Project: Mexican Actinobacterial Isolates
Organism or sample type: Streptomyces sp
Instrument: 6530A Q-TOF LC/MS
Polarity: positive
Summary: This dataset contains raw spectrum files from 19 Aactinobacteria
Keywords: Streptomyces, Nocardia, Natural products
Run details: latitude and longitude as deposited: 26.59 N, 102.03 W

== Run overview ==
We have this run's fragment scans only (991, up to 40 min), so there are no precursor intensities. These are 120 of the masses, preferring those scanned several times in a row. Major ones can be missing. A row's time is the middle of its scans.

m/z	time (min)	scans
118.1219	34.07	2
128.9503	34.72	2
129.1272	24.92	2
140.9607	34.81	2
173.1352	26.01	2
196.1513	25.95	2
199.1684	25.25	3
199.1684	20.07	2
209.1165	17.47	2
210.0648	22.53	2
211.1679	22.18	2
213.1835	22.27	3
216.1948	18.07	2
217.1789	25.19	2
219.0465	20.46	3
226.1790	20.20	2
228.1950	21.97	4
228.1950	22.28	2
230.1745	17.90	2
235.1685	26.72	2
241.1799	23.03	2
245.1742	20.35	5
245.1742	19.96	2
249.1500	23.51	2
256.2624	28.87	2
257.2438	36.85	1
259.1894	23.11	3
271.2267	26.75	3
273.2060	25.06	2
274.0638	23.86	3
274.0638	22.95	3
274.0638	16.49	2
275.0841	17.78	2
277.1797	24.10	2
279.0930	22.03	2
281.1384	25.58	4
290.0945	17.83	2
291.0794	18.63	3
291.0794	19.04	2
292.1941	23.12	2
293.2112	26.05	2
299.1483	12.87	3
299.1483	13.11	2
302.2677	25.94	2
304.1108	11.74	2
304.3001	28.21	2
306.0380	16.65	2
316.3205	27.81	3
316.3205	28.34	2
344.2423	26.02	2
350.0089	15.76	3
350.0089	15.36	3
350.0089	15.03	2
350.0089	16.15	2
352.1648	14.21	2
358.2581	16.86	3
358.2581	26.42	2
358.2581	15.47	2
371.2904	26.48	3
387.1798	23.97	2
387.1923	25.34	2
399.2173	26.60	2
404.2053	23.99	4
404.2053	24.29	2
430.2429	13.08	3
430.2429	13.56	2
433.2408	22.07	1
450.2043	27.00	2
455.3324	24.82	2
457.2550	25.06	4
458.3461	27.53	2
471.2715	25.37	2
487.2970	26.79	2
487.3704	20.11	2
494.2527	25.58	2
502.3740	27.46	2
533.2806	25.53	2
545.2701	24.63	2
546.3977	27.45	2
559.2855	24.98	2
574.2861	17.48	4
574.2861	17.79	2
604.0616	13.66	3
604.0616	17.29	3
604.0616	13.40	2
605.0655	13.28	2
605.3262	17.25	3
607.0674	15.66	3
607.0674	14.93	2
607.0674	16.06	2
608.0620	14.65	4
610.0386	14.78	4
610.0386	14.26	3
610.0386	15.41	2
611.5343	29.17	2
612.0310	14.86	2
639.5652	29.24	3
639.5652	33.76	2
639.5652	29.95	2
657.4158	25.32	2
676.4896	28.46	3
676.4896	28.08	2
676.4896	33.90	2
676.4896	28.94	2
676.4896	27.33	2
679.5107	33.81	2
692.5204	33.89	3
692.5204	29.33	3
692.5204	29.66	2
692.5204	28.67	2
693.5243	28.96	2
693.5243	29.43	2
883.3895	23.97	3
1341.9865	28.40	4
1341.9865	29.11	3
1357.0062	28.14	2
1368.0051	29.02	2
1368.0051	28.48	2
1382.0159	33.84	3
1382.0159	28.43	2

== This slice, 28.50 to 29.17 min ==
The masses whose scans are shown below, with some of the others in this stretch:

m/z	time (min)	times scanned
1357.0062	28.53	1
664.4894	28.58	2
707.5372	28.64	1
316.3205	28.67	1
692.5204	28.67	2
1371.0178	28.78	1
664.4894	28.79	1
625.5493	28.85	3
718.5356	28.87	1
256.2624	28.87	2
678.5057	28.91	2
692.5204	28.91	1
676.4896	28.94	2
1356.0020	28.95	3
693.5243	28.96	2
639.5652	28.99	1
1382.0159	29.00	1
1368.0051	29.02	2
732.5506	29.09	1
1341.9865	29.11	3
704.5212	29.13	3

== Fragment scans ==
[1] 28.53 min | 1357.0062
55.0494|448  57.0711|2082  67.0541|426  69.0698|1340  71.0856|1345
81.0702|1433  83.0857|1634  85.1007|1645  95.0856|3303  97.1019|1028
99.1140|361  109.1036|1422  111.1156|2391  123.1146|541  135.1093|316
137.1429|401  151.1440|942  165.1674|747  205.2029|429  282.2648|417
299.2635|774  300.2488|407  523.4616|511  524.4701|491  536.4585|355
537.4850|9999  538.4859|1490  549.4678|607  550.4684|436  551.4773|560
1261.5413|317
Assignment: Low-mass fragments fit 111.1156 C8H15+, 97.1019 C7H13+, 85.1007 C6H13+, 83.0857 C6H11+, 71.0856 C5H11+, 69.0698 C5H9+, 57.0711 C4H9+.

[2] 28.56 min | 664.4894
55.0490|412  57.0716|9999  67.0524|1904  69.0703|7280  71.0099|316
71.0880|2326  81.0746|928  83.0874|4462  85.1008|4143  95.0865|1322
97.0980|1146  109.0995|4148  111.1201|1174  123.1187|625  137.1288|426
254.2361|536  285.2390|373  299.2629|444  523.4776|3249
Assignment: phosphatidylethanolamine; PE 30:0; C35H70NO8P; [M+H]+.
Peak assignments: m/z 109.0995 C8H13+; m/z 95.0865 C7H11+; m/z 85.1008 C6H13+; m/z 69.0703 C5H9+; m/z 67.0524 C5H7+; m/z 57.0716 C4H9+

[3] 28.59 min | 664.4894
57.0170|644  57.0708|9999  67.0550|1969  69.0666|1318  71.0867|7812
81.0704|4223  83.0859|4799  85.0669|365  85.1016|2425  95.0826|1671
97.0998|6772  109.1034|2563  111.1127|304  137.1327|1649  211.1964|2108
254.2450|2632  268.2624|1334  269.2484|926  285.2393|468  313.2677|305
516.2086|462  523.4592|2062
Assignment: Lipid PE 30:0 (C35H70NO8P, [M+H]+); chains and positions are not fixed. Confidence 0.93.
Peak assignments: m/z 285.2393 C17H33O3+; m/z 269.2484 C17H33O2+; m/z 268.2624 C17H34NO+; m/z 254.2450 C16H32NO+; m/z 137.1327 C10H17+; m/z 97.0998 C7H13+; m/z 85.1016 C6H13+; m/z 83.0859 C6H11+; m/z 81.0704 C6H9+; m/z 71.0867 C5H11+; m/z 67.0550 C5H7+; m/z 57.0708 C4H9+

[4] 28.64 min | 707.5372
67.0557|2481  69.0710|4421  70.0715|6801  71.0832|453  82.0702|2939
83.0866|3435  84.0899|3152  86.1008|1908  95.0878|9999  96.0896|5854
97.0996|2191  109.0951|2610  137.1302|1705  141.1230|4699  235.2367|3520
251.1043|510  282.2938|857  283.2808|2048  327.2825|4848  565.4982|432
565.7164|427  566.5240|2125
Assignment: Tentative composition C37H76N2O8P+. This ion alone may not settle the call. Much of the strong signal is not assigned to this ion.

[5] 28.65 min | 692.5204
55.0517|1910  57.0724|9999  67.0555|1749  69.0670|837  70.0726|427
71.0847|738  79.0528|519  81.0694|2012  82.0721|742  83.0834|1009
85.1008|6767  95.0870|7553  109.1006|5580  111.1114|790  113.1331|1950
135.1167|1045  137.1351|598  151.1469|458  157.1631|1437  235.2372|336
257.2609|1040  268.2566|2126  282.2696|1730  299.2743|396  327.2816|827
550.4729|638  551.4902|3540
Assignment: Ion formula C37H75NO8P+; adduct and structure open. Confidence 0.99. Likely class: Glycerophospholipids.
Peak assignments: m/z 151.1469 C11H19+; m/z 135.1167 C10H15+; m/z 113.1331 C8H17+; m/z 109.1006 C8H13+; m/z 95.0870 C7H11+; m/z 85.1008 C6H13+; m/z 81.0694 C6H9+; m/z 79.0528 C6H7+; m/z 71.0847 C5H11+; m/z 67.0555 C5H7+

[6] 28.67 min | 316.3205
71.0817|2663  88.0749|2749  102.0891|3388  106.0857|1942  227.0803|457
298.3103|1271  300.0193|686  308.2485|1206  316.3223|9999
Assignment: Ion C19H42NO2+, likely [M+H]+ of C19H41NO2; structure open.

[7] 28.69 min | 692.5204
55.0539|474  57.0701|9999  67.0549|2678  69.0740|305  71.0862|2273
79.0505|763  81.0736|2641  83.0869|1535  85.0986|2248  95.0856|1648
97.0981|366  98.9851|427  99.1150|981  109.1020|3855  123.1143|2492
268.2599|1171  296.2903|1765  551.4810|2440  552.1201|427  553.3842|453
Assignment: Ion formula C37H75NO8P+; adduct and structure open. Confidence 1.00. Likely class: Glycerophospholipids.
Peak assignments: m/z 553.3842 C28H58O8P+; m/z 551.4810 C31H68O5P+; m/z 268.2599 C17H34NO+; m/z 109.1020 C8H13+; m/z 99.1150 C7H15+; m/z 98.9851 H4O4P+; m/z 95.0856 C7H11+; m/z 83.0869 C6H11+; m/z 71.0862 C5H11+; m/z 67.0549 C5H7+; m/z 57.0701 C4H9+; m/z 55.0539 C4H7+

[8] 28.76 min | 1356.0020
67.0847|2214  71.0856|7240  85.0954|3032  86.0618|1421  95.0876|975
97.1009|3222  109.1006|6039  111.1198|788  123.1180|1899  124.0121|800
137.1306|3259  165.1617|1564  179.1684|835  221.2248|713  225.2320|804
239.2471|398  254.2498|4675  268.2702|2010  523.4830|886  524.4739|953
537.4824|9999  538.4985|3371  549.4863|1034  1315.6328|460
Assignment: Tentative composition C72H145N2O16P2+. This ion alone may not settle the call. Confidence 0.72.
Peak assignments: m/z 254.2498 C16H32NO+; m/z 225.2320 C14H29N2+; m/z 221.2248 C16H29+; m/z 165.1617 C12H21+; m/z 137.1306 C10H17+; m/z 123.1180 C9H15+; m/z 109.1006 C8H13+; m/z 97.1009 C7H13+; m/z 86.0618 C4H8NO+; m/z 71.0856 C5H11+

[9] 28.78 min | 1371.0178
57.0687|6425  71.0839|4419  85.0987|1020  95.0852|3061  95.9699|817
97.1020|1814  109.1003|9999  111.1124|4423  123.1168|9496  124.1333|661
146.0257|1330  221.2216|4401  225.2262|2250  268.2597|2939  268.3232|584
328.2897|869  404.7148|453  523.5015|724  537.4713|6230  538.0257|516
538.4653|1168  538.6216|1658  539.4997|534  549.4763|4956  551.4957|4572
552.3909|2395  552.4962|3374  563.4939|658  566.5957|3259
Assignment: Low-mass fragments fit 97.1020 C7H13+, 71.0839 C5H11+, 57.0687 C4H9+.

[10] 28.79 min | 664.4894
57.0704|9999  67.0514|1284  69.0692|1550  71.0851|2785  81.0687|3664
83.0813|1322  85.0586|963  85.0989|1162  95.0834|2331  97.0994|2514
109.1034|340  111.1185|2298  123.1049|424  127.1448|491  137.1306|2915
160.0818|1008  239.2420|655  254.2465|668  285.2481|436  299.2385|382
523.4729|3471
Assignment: PE 30:0, C35H70NO8P, [M+H]+; phosphatidylethanolamine by its class-specific fragments. Sum composition; the individual chains are not resolved.
Peak assignments: m/z 523.4729 C33H63O4+; m/z 254.2465 C16H32NO+; m/z 137.1306 C10H17+; m/z 111.1185 C8H15+; m/z 97.0994 C7H13+; m/z 81.0687 C6H9+; m/z 71.0851 C5H11+; m/z 69.0692 C5H9+; m/z 57.0704 C4H9+

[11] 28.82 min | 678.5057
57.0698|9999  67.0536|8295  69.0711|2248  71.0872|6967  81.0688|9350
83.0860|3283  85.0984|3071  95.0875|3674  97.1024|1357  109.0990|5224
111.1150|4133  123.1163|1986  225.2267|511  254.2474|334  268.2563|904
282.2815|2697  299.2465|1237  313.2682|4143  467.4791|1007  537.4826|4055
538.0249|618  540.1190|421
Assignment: PE 31:0, C36H72NO8P, [M+H]+; phosphatidylethanolamine by its class-specific fragments.
Peak assignments: m/z 467.4791 C31H63O2+; m/z 282.2815 C18H36NO+; m/z 123.1163 C9H15+; m/z 111.1150 C8H15+; m/z 97.1024 C7H13+; m/z 83.0860 C6H11+; m/z 81.0688 C6H9+; m/z 71.0872 C5H11+; m/z 69.0711 C5H9+; m/z 67.0536 C5H7+; m/z 57.0698 C4H9+

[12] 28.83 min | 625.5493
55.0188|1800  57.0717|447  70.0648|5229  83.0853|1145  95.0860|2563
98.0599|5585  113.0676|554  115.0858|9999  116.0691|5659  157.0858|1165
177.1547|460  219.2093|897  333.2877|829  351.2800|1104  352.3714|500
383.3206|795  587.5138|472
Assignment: Ion C37H73N2O5+, likely [M+H]+ of C37H72N2O5; structure open. Confidence 0.74.
Peak assignments: m/z 333.2877 C21H37N2O+; m/z 219.2093 C16H27+; m/z 157.0858 C8H13O3+; m/z 116.0691 C5H10NO2+; m/z 115.0858 C5H11N2O+; m/z 98.0599 C5H8NO+; m/z 95.0860 C7H11+; m/z 83.0853 C6H11+; m/z 70.0648 C4H8N+; m/z 55.0188 C3H3O+
Candidates for C37H72N2O5 [M+H]+, with the chance of each: 0.11 5-amino-2-(9-undecanoyloxyhenicosanoylamino)pentanoic acid, CCCCCCCCCCCCC(CCCCCCCC(=O)NC(CCCN)C(=O)O)OC(=O)CCCCCCCCCC; 0.08 5-amino-2-(9-decanoyloxydocosanoylamino)pentanoic acid, CCCCCCCCCCCCCC(CCCCCCCC(=O)NC(CCCN)C(=O)O)OC(=O)CCCCCCCCC; 0.07 5-amino-2-(7-henicosanoyloxyundecanoylamino)pentanoic acid, CCCCCCCCCCCCCCCCCCCCC(=O)OC(CCCC)CCCCCC(=O)NC(CCCN)C(=O)O; 0.07 5-amino-2-(7-docosanoyloxydecanoylamino)pentanoic acid, CCCCCCCCCCCCCCCCCCCCCC(=O)OC(CCC)CCCCCC(=O)NC(CCCN)C(=O)O; 0.06 5-amino-2-(7-nonadecanoyloxytridecanoylamino)pentanoic acid, CCCCCCCCCCCCCCCCCCC(=O)OC(CCCCCC)CCCCCC(=O)NC(CCCN)C(=O)O; 0.61 none of these

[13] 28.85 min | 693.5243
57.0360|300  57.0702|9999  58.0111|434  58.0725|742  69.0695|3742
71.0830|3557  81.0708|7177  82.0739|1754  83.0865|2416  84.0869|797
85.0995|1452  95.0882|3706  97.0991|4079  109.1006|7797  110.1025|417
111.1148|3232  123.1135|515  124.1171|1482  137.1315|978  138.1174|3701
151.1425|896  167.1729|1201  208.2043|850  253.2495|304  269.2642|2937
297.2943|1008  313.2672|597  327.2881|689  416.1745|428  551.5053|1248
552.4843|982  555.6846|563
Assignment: Tentative composition C37H75NO8P+. The selected precursor is its M+1 isotope peak. Confidence 0.51.

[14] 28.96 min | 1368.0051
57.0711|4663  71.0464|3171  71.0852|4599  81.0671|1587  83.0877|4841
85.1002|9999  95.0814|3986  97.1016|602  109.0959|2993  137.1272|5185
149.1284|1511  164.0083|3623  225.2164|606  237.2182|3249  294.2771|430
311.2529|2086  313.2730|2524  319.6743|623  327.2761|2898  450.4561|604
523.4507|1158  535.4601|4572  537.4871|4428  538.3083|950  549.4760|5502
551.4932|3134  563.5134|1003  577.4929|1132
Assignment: Low-mass fragments fit 97.1016 C7H13+, 85.1002 C6H13+, 71.0852 C5H11+, 57.0711 C4H9+.

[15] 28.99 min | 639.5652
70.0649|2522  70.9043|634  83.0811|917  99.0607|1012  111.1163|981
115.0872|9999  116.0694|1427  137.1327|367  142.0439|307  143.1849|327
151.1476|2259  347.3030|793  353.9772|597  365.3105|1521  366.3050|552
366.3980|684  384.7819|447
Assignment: Tentatively 5-amino-2-(7-henicosanoyloxydodecanoylamino)pentanoic acid, CCCCCCCCCCCCCCCCCCCCC(=O)OC(CCCCC)CCCCCC(=O)NC(CCCN)C(=O)O or a related isomer (C38H74N2O5, [M+H]+). Confidence 0.51. Likely class: Carboxylic acids and derivatives. A better scan would help confirm this.
Peak assignments: m/z 347.3030 C22H39N2O+; m/z 151.1476 C11H19+; m/z 116.0694 C5H10NO2+; m/z 115.0872 C5H11N2O+; m/z 111.1163 C8H15+; m/z 70.0649 C4H8N+

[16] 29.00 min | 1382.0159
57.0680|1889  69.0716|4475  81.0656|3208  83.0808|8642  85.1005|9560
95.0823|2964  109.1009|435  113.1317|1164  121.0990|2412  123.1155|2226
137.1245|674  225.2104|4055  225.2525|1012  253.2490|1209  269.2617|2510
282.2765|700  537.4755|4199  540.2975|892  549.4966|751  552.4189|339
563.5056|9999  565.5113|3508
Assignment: Low-mass fragments fit 113.1317 C8H17+, 85.1005 C6H13+, 69.0716 C5H9+, 57.0680 C4H9+.

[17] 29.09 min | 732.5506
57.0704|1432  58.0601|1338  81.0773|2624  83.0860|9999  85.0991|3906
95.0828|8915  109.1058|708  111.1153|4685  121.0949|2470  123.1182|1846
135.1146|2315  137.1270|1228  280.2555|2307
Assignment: Ion formula C40H79NO8P+; adduct and structure open. Much of the strong signal is not assigned to this ion.

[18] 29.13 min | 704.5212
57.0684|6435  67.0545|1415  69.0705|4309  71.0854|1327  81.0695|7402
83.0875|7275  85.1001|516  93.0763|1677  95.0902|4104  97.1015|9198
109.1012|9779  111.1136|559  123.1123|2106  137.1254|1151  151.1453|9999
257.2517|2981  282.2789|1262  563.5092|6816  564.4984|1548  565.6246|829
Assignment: Fragments are those of a phosphatidylethanolamine. Mass fits PE 33:1, C38H74NO8P, as [M+H]+. Only the total of carbons and double bonds is known.
Peak assignments: m/z 564.4984 C35H66NO4+; m/z 282.2789 C18H36NO+; m/z 109.1012 C8H13+; m/z 97.1015 C7H13+; m/z 85.1001 C6H13+; m/z 81.0695 C6H9+; m/z 71.0854 C5H11+; m/z 69.0705 C5H9+; m/z 67.0545 C5H7+; m/z 57.0684 C4H9+

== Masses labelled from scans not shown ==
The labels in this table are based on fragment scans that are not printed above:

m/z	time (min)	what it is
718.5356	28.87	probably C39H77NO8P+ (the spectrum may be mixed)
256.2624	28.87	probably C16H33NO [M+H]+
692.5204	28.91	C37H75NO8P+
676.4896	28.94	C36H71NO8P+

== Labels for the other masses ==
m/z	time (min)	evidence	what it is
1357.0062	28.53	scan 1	unassigned
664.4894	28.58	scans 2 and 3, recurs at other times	PE 30:0, C35H70NO8P [M+H]+ (perhaps background, or a peak's tail)
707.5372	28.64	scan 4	tentatively C37H76N2O8P+ (the spectrum may be mixed)
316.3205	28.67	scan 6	probably C19H41NO2 [M+H]+
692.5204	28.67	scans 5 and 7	C37H75NO8P+
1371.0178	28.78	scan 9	unassigned
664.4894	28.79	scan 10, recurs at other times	PE 30:0, C35H70NO8P [M+H]+ (perhaps background, or a peak's tail)
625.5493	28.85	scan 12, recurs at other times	probably C37H72N2O5 [M+H]+ (perhaps background, or a peak's tail)
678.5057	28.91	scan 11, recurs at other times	PE 31:0, C36H72NO8P [M+H]+ (perhaps background, or a peak's tail)
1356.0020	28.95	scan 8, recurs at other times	tentatively C72H145N2O16P2+ (perhaps background, or a peak's tail)
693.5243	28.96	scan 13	perhaps an isotope peak of C37H75NO8P+
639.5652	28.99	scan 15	tentatively 5-amino-2-(7-henicosanoyloxydodecanoylamino)pentanoic acid or an isomer, C38H74N2O5 [M+H]+
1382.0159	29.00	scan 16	unassigned
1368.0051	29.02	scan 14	unassigned
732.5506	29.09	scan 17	probably C40H79NO8P+ (the spectrum may be mixed)
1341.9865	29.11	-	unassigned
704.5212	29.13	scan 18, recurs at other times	PE 33:1, C38H74NO8P [M+H]+ (perhaps background, or a peak's tail)